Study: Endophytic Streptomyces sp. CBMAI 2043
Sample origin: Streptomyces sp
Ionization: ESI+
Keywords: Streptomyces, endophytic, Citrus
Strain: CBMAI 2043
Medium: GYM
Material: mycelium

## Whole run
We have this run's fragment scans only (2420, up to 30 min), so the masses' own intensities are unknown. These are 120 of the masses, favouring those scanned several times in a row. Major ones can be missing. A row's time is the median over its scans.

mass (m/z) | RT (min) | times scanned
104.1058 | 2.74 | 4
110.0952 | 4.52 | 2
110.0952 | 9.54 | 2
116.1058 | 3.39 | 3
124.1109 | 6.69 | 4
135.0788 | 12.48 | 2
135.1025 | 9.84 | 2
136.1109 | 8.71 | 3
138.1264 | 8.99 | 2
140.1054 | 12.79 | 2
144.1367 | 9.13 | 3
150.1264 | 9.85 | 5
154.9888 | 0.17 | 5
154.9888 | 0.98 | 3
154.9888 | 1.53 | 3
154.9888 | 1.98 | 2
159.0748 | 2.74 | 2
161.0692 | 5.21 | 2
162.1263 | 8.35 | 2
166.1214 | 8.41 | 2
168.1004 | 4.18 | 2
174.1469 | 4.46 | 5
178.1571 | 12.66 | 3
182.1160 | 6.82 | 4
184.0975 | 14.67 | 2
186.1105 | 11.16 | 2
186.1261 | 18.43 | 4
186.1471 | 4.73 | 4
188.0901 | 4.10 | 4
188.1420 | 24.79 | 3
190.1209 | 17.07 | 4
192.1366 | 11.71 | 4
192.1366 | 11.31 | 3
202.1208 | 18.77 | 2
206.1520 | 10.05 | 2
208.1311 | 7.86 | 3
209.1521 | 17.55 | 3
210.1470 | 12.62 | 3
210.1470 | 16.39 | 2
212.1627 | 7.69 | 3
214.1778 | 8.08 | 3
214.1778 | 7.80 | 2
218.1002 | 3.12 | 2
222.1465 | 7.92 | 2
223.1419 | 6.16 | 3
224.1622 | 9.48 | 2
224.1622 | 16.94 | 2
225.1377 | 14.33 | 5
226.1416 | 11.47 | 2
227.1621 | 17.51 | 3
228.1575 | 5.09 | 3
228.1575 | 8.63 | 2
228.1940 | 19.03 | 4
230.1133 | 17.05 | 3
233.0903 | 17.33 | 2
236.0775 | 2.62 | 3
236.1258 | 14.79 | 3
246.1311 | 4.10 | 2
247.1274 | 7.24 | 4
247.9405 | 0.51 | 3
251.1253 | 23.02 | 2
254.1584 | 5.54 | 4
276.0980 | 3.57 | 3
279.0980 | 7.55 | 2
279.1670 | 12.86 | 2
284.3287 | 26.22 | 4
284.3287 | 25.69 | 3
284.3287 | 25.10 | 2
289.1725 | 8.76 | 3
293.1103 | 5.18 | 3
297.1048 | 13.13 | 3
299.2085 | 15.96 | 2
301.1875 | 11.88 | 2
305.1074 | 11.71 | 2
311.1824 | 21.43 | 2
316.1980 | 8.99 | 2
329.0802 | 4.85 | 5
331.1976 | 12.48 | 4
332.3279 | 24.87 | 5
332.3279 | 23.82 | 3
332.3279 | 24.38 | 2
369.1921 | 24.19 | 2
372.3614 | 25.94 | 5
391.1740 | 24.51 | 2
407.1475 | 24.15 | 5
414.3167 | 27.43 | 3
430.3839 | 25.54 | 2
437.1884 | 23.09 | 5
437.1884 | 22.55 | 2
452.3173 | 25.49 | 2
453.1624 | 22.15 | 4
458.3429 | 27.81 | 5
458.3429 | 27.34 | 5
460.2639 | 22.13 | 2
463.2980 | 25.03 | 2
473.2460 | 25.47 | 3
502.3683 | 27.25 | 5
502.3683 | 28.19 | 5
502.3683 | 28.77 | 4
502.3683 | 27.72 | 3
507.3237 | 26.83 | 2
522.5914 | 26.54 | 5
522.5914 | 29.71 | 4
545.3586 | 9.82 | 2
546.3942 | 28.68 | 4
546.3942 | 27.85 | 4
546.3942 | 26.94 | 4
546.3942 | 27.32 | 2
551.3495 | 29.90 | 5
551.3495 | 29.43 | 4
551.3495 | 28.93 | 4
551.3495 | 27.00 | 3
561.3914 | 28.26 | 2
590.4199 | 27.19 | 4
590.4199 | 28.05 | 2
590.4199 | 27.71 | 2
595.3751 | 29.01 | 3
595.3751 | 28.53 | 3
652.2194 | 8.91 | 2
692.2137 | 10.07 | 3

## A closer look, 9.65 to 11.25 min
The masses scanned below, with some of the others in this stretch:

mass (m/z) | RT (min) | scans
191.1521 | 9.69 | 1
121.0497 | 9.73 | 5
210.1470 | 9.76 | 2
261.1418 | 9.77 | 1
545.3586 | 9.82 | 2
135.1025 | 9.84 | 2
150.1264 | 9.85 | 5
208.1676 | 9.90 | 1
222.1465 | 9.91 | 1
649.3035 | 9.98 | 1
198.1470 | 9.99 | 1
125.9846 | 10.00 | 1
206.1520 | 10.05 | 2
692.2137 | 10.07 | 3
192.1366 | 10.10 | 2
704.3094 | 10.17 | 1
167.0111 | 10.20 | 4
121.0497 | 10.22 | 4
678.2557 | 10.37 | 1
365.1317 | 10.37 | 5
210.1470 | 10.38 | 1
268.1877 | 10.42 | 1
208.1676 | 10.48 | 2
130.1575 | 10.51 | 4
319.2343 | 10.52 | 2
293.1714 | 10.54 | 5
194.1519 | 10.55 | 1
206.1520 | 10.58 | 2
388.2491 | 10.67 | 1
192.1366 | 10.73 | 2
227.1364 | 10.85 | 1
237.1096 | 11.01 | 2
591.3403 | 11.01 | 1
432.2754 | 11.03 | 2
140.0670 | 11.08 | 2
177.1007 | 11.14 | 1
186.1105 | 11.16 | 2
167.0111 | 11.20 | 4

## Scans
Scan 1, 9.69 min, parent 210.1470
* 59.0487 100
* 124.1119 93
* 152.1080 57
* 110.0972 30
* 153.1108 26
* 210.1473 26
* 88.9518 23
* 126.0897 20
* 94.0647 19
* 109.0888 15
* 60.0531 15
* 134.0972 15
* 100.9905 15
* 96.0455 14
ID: The ion is C12H20NO2+. Estimated probability 0.99.
Peak assignments:
- 59.0487 = C3H7O+
- 94.0647 = C6H8N+
- 110.0972 = C7H12N+
- 124.1119 = C8H14N+ loss of C4H6O2
- 134.0972 = C9H12N+ loss of C3H8O2
- 152.1080 = C9H14NO+ loss of C3H6O
- 210.1473 = precursor

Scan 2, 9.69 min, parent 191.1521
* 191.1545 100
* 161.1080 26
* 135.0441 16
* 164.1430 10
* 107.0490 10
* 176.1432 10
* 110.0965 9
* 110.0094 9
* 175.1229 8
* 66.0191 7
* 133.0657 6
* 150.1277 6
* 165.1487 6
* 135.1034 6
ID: Likely formula C12H18N2 ([M+H]+, ion C12H19N2+). Estimated probability 0.81.
Peak assignments:
- 110.0965 = C7H12N+ loss of C5H7N
- 135.1034 = C9H13N+•
- 150.1277 = C10H16N+ loss of C2H3N
- 161.1080 = C10H13N2+ loss of C2H6
- 164.1430 = C11H18N+ loss of HCN
- 175.1229 = C11H15N2+ loss of CH4
- 191.1545 = precursor

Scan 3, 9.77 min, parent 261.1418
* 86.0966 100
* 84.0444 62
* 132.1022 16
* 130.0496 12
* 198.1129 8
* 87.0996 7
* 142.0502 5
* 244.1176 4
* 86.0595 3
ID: [M+H]+ of C11H20N2O5; probably gamma-Glutamylleucine, CC(C)CC(NC(=O)CCC(N)C(=O)O)C(=O)O or a near isomer. Estimated probability 0.90.
Peak assignments:
- 84.0444 = C4H6NO+
- 86.0966 = C5H12N+
- 130.0496 = C5H8NO3+
- 132.1022 = C6H14NO2+
- 142.0502 = C6H8NO3+
- 198.1129 = C10H16NO3+ loss of CH5NO2
- 244.1176 = C11H18NO5+ loss of NH3
Ranked candidates for C11H20N2O5 [M+H]+:
- 0.47 gamma-Glutamylleucine, CC(C)CC(NC(=O)CCC(N)C(=O)O)C(=O)O
- 0.05 gamma-Glu-Ile, CCC(C)C(NC(=O)CCC(N)C(=O)O)C(=O)O
- 0.04 CC(C)CC(NC(CCC(N)=O)C(=O)O)C(=O)O
- 0.03 Glu-Leu, CC(C)CC(NC(=O)C(N)CCC(=O)O)C(=O)O
- 0.41 not listed

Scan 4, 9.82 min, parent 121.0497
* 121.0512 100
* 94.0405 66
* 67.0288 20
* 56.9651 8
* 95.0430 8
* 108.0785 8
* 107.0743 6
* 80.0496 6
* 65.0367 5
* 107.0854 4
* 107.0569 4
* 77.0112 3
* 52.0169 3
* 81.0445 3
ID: [M+H]+ of C5H4N4; best candidate, uncertain: Purine, c1ncc2nc[nH]c2n1. A better scan would help confirm this. Estimated probability 0.67.
Peak assignments:
- 67.0288 = C3H3N2+ loss of C2H2N2
- 81.0445 = C4H5N2+ loss of CN2
- 94.0405 = C4H4N3+ loss of HCN
- 121.0512 = precursor
Ranked candidates for C5H4N4 [M+H]+:
- 0.67 Purine, c1ncc2nc[nH]c2n1
- 0.05 2-(1H-azirin-2-yl)-1,3,5-triazine, C1=C(c2ncncn2)N1
- 0.05 1H-pyrrolo[2,3-d]imidazol-5-imine, N=C1C=c2[nH]cnc2=N1
- 0.03 2,4,7,8-tetrazabicyclo[4.2.1]nona-1(8),2,4,6(9)-tetraene, C1=NC=Nc2cc1[nH]n2
- 0.20 not listed

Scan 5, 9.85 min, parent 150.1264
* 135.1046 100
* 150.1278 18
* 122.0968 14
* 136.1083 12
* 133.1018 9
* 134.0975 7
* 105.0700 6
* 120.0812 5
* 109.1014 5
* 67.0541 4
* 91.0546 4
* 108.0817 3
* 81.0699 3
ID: The ion is C10H16N+. Estimated probability 0.99.
Peak assignments:
- 105.0700 = C8H9+ loss of C2H7N
- 109.1014 = C8H13+ loss of C2H3N
- 120.0812 = C8H10N+ loss of C2H6
- 122.0968 = C8H12N+ loss of C2H4
- 133.1018 = C10H13+ loss of NH3
- 134.0975 = C9H12N+ loss of CH4
- 135.1046 = C9H13N+•
- 150.1278 = precursor

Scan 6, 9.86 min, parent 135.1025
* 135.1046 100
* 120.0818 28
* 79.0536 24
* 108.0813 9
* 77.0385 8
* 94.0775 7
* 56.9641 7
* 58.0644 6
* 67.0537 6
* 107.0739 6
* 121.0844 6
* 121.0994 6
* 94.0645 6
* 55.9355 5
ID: Small ions: 94.0645 C6H8N+, 79.0536 C6H7+, 77.0385 C6H5+, 67.0537 C5H7+, 58.0644 C3H8N+. Formula: undetermined. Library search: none.

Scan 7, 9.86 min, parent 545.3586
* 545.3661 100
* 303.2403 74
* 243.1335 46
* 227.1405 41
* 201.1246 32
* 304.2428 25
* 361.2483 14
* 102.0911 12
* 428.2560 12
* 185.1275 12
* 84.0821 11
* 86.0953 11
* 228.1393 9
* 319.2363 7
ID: Likely formula C25H48N6O7 ([M+H]+, ion C25H49N6O7+). Estimated probability 0.96. Likely class: Fatty Acyls.
Peak assignments:
- 102.0911 = C5H12NO+
- 228.1393 = C15H18NO+
- 243.1335 = C11H19N2O4+
- 303.2403 = C14H31N4O3+
- 545.3661 = precursor
Ranked candidates for C25H48N6O7 [M+H]+:
- 0.15 CC(=O)N(O)CCCCCNC(=O)CCC(=O)N(O)CCCCCNC(=O)CCC(=O)NCCCCCN
- 0.08 CC(=O)NCCCCCNC(=O)CCC(=O)N(O)CCCCCNC(=O)CCC(=O)N(O)CCCCCN
- 0.05 CC(=O)N(O)CCCCCNC(=O)CCC(=O)NCCCCCNC(=O)CCC(=O)N(O)CCCCCN
- 0.72 not listed

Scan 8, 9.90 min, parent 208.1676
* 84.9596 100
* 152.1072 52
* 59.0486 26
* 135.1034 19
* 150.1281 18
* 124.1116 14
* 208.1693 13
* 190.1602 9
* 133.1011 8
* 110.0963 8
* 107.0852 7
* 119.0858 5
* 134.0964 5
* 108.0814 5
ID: Likely formula C13H21NO ([M+H]+, ion C13H22NO+). Estimated probability 0.90.
Peak assignments:
- 59.0486 = C3H7O+
- 107.0852 = C8H11+
- 108.0814 = C7H10N+
- 110.0963 = C7H12N+ loss of C6H10O
- 119.0858 = C9H11+ loss of C4H11NO
- 124.1116 = C8H14N+ loss of C5H8O
- 133.1011 = C10H13+ loss of C3H9NO
- 134.0964 = C9H12N+ loss of C4H10O
- 135.1034 = C9H13N+•
- 150.1281 = C10H16N+ loss of C3H6O
- 152.1072 = C9H14NO+ loss of C4H8
- 208.1693 = precursor

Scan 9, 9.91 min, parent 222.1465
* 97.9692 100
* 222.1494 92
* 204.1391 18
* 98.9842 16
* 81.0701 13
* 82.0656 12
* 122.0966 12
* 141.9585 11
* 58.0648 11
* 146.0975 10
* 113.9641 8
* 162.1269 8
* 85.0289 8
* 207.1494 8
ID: Ion formula probably C13H20NO2+.

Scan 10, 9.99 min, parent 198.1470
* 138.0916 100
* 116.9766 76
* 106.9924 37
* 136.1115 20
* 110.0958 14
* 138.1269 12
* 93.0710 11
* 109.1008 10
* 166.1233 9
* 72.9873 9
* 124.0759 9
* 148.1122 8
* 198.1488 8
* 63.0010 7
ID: Likely formula C11H19NO2 ([M+H]+, ion C11H20NO2+). Estimated probability 0.94.
Peak assignments:
- 109.1008 = C8H13+ loss of C3H7NO2
- 110.0958 = C7H12N+ loss of C4H8O2
- 124.0759 = C7H10NO+ loss of C4H10O
- 136.1115 = C9H14N+ loss of C2H6O2
- 138.0916 = C8H12NO+ loss of C3H8O
- 138.1269 = C9H16N+ loss of C2H4O2
- 148.1122 = C10H14N+
- 166.1233 = C10H16NO+ loss of CH4O
- 198.1488 = precursor

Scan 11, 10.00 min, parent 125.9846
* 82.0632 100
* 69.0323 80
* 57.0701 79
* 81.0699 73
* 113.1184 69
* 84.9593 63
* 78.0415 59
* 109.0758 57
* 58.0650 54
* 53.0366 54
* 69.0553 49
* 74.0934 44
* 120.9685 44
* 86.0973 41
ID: Formula: undetermined. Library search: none.

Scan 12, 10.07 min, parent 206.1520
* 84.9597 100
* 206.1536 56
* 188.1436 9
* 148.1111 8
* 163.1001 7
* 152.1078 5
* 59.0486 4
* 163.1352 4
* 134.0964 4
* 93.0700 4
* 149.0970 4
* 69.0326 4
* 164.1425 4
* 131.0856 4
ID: The ion is C13H20NO+. Some main peaks are unassigned, so the spectrum may be mixed.

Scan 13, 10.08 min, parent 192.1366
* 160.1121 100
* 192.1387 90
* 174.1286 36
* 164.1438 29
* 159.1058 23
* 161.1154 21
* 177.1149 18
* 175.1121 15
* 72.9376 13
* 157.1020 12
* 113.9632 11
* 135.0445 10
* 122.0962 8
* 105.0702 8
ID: Likely formula C12H17NO ([M+H]+, ion C12H18NO+). Estimated probability 0.93.
Peak assignments:
- 105.0702 = C8H9+ loss of C4H9NO
- 122.0962 = C8H12N+ loss of C4H6O
- 157.1020 = C12H13+ loss of H2O + NH3
- 160.1121 = C11H14N+ loss of CH4O
- 164.1438 = C11H18N+ loss of CO
- 174.1286 = C12H16N+ loss of H2O
- 175.1121 = C12H15O+ loss of NH3
- 192.1387 = precursor

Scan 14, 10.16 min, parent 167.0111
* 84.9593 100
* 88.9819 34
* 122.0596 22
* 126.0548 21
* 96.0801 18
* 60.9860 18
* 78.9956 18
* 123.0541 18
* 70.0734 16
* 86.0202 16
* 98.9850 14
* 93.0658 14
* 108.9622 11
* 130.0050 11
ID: Likely inorganic or metal-containing ion. A better scan would help confirm this. Estimated probability 0.78.

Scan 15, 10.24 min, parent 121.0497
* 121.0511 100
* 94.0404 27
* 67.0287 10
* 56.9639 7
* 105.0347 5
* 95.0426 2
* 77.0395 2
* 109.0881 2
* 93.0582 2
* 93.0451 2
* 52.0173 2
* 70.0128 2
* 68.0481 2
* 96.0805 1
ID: Likely formula C5H4N4 ([M+H]+, ion C5H5N4+). This spectrum alone may not be enough to confirm it. Estimated probability 0.70.
Peak assignments:
- 52.0173 = C3H2N+ loss of C2H3N3
- 67.0287 = C3H3N2+ loss of C2H2N2
- 94.0404 = C4H4N3+ loss of HCN
- 121.0511 = precursor
Ranked candidates for C5H4N4 [M+H]+:
- 0.51 Purine, c1ncc2nc[nH]c2n1
- 0.49 not listed

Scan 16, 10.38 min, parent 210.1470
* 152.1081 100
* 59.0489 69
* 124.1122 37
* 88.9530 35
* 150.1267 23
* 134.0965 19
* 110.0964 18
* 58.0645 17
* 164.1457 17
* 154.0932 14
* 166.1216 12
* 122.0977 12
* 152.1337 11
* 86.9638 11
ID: Likely formula C12H19NO2 ([M+H]+, ion C12H20NO2+).

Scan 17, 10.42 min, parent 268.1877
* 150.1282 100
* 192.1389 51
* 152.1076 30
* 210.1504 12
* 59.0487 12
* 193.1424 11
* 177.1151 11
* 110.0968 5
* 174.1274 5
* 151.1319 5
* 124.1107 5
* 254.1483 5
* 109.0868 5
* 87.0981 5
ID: Likely formula C15H25NO3 ([M+H]+, ion C15H26NO3+). Estimated probability 0.71.
Peak assignments:
- 59.0487 = C3H7O+
- 110.0968 = C7H12N+
- 150.1282 = C10H16N+
- 152.1076 = C9H14NO+
- 174.1274 = C12H16N+
- 177.1151 = C11H15NO+•
- 192.1389 = C12H18NO+ loss of C3H8O2

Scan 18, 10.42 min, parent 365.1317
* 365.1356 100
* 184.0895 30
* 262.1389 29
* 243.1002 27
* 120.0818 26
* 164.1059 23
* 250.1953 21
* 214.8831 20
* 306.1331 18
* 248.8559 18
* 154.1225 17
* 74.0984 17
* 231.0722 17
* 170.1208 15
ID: Formula: undetermined. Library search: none.

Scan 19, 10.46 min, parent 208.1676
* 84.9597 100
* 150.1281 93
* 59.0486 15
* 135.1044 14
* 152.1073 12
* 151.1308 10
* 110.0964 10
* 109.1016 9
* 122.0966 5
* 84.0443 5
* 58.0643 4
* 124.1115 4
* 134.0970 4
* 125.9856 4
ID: The ion is C13H22NO+. Estimated probability 0.99.
Peak assignments:
- 58.0643 = C3H8N+
- 59.0486 = C3H7O+
- 84.0443 = C4H6NO+
- 109.1016 = C8H13+ loss of C5H9NO
- 110.0964 = C7H12N+ loss of C6H10O
- 122.0966 = C8H12N+ loss of C5H10O
- 135.1044 = C9H13N+•
- 150.1281 = C10H16N+ loss of C3H6O
- 152.1073 = C9H14NO+ loss of C4H8

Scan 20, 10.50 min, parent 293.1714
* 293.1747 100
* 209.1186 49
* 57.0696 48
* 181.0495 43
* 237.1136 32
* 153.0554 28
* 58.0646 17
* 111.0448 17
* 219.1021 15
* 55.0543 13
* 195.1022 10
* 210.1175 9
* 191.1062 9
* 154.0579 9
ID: Ion formula probably C17H25O4+. A better scan would help confirm this. Estimated probability 0.78.
Peak assignments:
- 55.0543 = C4H7+
- 57.0696 = C4H9+
- 111.0448 = C6H7O2+
- 153.0554 = C8H9O3+
- 181.0495 = C9H9O4+
- 191.1062 = C12H15O2+
- 195.1022 = C11H15O3+ loss of C6H10O
- 219.1021 = C13H15O3+ loss of C4H10O
- 293.1747 = precursor

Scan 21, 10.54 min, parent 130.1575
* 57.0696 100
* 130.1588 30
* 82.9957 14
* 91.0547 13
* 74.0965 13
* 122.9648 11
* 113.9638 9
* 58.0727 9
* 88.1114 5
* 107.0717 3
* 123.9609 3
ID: Ion formula probably C8H20N+. Estimated probability 0.59.
Peak assignments:
- 57.0696 = C4H9+ loss of C4H11N
- 74.0965 = C4H12N+ loss of C4H8
- 88.1114 = C5H14N+ loss of C3H6
- 130.1588 = precursor

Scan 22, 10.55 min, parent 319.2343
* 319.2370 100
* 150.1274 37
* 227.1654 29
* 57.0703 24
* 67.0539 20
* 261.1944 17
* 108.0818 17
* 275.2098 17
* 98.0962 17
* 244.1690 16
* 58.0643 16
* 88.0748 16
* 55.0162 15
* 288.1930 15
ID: Small ions: 150.1274 C10H16N+, 98.0962 C6H12N+, 67.0539 C5H7+, 58.0643 C3H8N+, 57.0703 C4H9+. Formula: undetermined. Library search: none.

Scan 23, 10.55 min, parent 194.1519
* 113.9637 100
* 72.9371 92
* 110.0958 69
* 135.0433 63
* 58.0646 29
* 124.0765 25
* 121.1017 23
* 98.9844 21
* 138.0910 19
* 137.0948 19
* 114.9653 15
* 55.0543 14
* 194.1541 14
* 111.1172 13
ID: Likely formula C12H19NO ([M+H]+, ion C12H20NO+). Some main peaks are unassigned, so the spectrum may be mixed.

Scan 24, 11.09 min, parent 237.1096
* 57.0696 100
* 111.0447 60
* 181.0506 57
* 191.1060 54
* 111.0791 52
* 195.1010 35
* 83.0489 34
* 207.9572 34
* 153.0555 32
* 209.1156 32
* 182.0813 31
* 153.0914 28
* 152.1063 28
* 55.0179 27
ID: The ion is C13H17O4+.

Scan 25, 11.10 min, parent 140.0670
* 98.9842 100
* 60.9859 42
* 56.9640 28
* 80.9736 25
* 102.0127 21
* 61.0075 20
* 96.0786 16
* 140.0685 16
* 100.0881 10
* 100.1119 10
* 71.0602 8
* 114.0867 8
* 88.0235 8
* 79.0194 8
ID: Neutral losses: CO2 to 96.0786. Small ions: 71.0602 C3H7N2+. Formula: undetermined. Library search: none.

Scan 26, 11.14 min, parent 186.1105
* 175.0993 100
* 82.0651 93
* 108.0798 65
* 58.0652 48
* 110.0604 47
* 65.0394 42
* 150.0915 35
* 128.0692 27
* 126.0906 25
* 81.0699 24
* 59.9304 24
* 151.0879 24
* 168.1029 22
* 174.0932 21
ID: Likely formula C9H15NO3 ([M+H]+, ion C9H16NO3+). Estimated probability 0.94.
Peak assignments:
- 58.0652 = C3H8N+
- 65.0394 = C5H5+
- 81.0699 = C6H9+
- 82.0651 = C5H8N+
- 110.0604 = C6H8NO+ loss of C3H8O2
- 126.0906 = C7H12NO+ loss of C2H4O2
- 150.0915 = C9H12NO+ loss of 2 H2O
- 168.1029 = C9H14NO2+ loss of H2O
Ranked candidates for C9H15NO3 [M+H]+:
- 0.07 Ecgonine, CN1C2CCC1C(C(=O)O)C(O)C2
- 0.04 Janfestine, COC(=O)C1CCN2CCC(O)C12
- 0.04 prima-1, O=C1C2CCN(CC2)C1(CO)CO
- 0.85 not listed

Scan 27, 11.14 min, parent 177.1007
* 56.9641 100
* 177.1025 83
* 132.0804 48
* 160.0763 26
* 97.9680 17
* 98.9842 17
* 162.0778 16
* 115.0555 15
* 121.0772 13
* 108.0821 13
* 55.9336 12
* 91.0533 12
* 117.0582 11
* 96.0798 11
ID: The ion is C10H13N2O+.

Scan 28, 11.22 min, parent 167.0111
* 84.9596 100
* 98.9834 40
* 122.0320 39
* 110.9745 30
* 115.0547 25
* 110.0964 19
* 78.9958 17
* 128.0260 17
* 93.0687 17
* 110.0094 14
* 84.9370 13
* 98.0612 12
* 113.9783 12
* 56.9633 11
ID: Formula: undetermined. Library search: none.

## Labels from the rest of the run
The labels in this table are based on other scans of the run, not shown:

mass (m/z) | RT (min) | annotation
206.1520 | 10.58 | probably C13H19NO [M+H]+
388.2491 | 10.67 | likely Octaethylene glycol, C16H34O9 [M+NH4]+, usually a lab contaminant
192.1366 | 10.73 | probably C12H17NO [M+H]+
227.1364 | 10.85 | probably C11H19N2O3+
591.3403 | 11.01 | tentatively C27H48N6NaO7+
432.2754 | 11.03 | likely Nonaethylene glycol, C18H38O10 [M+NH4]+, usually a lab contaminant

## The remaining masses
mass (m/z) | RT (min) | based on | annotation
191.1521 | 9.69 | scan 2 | probably C12H18N2 [M+H]+
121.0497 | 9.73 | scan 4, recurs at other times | tentatively Purine, C5H4N4 [M+H]+ (perhaps background, or a peak's tail)
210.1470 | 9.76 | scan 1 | C12H20NO2+
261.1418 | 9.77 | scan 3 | likely gamma-Glutamylleucine or an isomer, C11H20N2O5 [M+H]+
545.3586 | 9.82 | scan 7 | probably C25H48N6O7 [M+H]+
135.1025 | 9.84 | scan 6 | unlabelled
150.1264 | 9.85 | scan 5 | C10H16N+
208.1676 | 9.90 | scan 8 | probably C13H21NO [M+H]+
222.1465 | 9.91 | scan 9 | tentatively C13H20NO2+
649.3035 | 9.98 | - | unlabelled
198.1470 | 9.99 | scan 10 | probably C11H19NO2 [M+H]+
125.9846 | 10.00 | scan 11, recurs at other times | unlabelled (perhaps background, or a peak's tail)
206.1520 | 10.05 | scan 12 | probably C13H20NO+ (the spectrum may be mixed)
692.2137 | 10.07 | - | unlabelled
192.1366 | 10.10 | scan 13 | probably C12H17NO [M+H]+
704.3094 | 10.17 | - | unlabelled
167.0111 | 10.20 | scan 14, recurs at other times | probably an inorganic or metal-containing ion (perhaps background, or a peak's tail)
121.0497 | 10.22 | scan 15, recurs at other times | probably C5H4N4 [M+H]+ (perhaps background, or a peak's tail)
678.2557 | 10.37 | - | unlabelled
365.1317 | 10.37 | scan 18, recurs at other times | unlabelled (perhaps background, or a peak's tail)
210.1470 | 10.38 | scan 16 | probably C12H19NO2 [M+H]+
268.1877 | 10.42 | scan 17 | probably C15H25NO3 [M+H]+
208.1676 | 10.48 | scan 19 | C13H22NO+
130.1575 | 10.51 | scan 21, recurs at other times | tentatively C8H20N+ (perhaps background, or a peak's tail)
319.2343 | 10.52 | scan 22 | unlabelled
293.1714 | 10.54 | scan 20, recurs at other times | tentatively C17H25O4+ (perhaps background, or a peak's tail)
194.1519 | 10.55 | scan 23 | probably C12H19NO [M+H]+ (the spectrum may be mixed)
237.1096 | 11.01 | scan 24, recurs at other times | probably C13H17O4+ (perhaps background, or a peak's tail)
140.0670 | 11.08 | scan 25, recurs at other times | unlabelled (perhaps background, or a peak's tail)
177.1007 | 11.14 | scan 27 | probably C10H13N2O+
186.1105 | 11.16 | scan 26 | probably C9H15NO3 [M+H]+
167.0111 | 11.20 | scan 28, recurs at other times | unlabelled (perhaps background, or a peak's tail)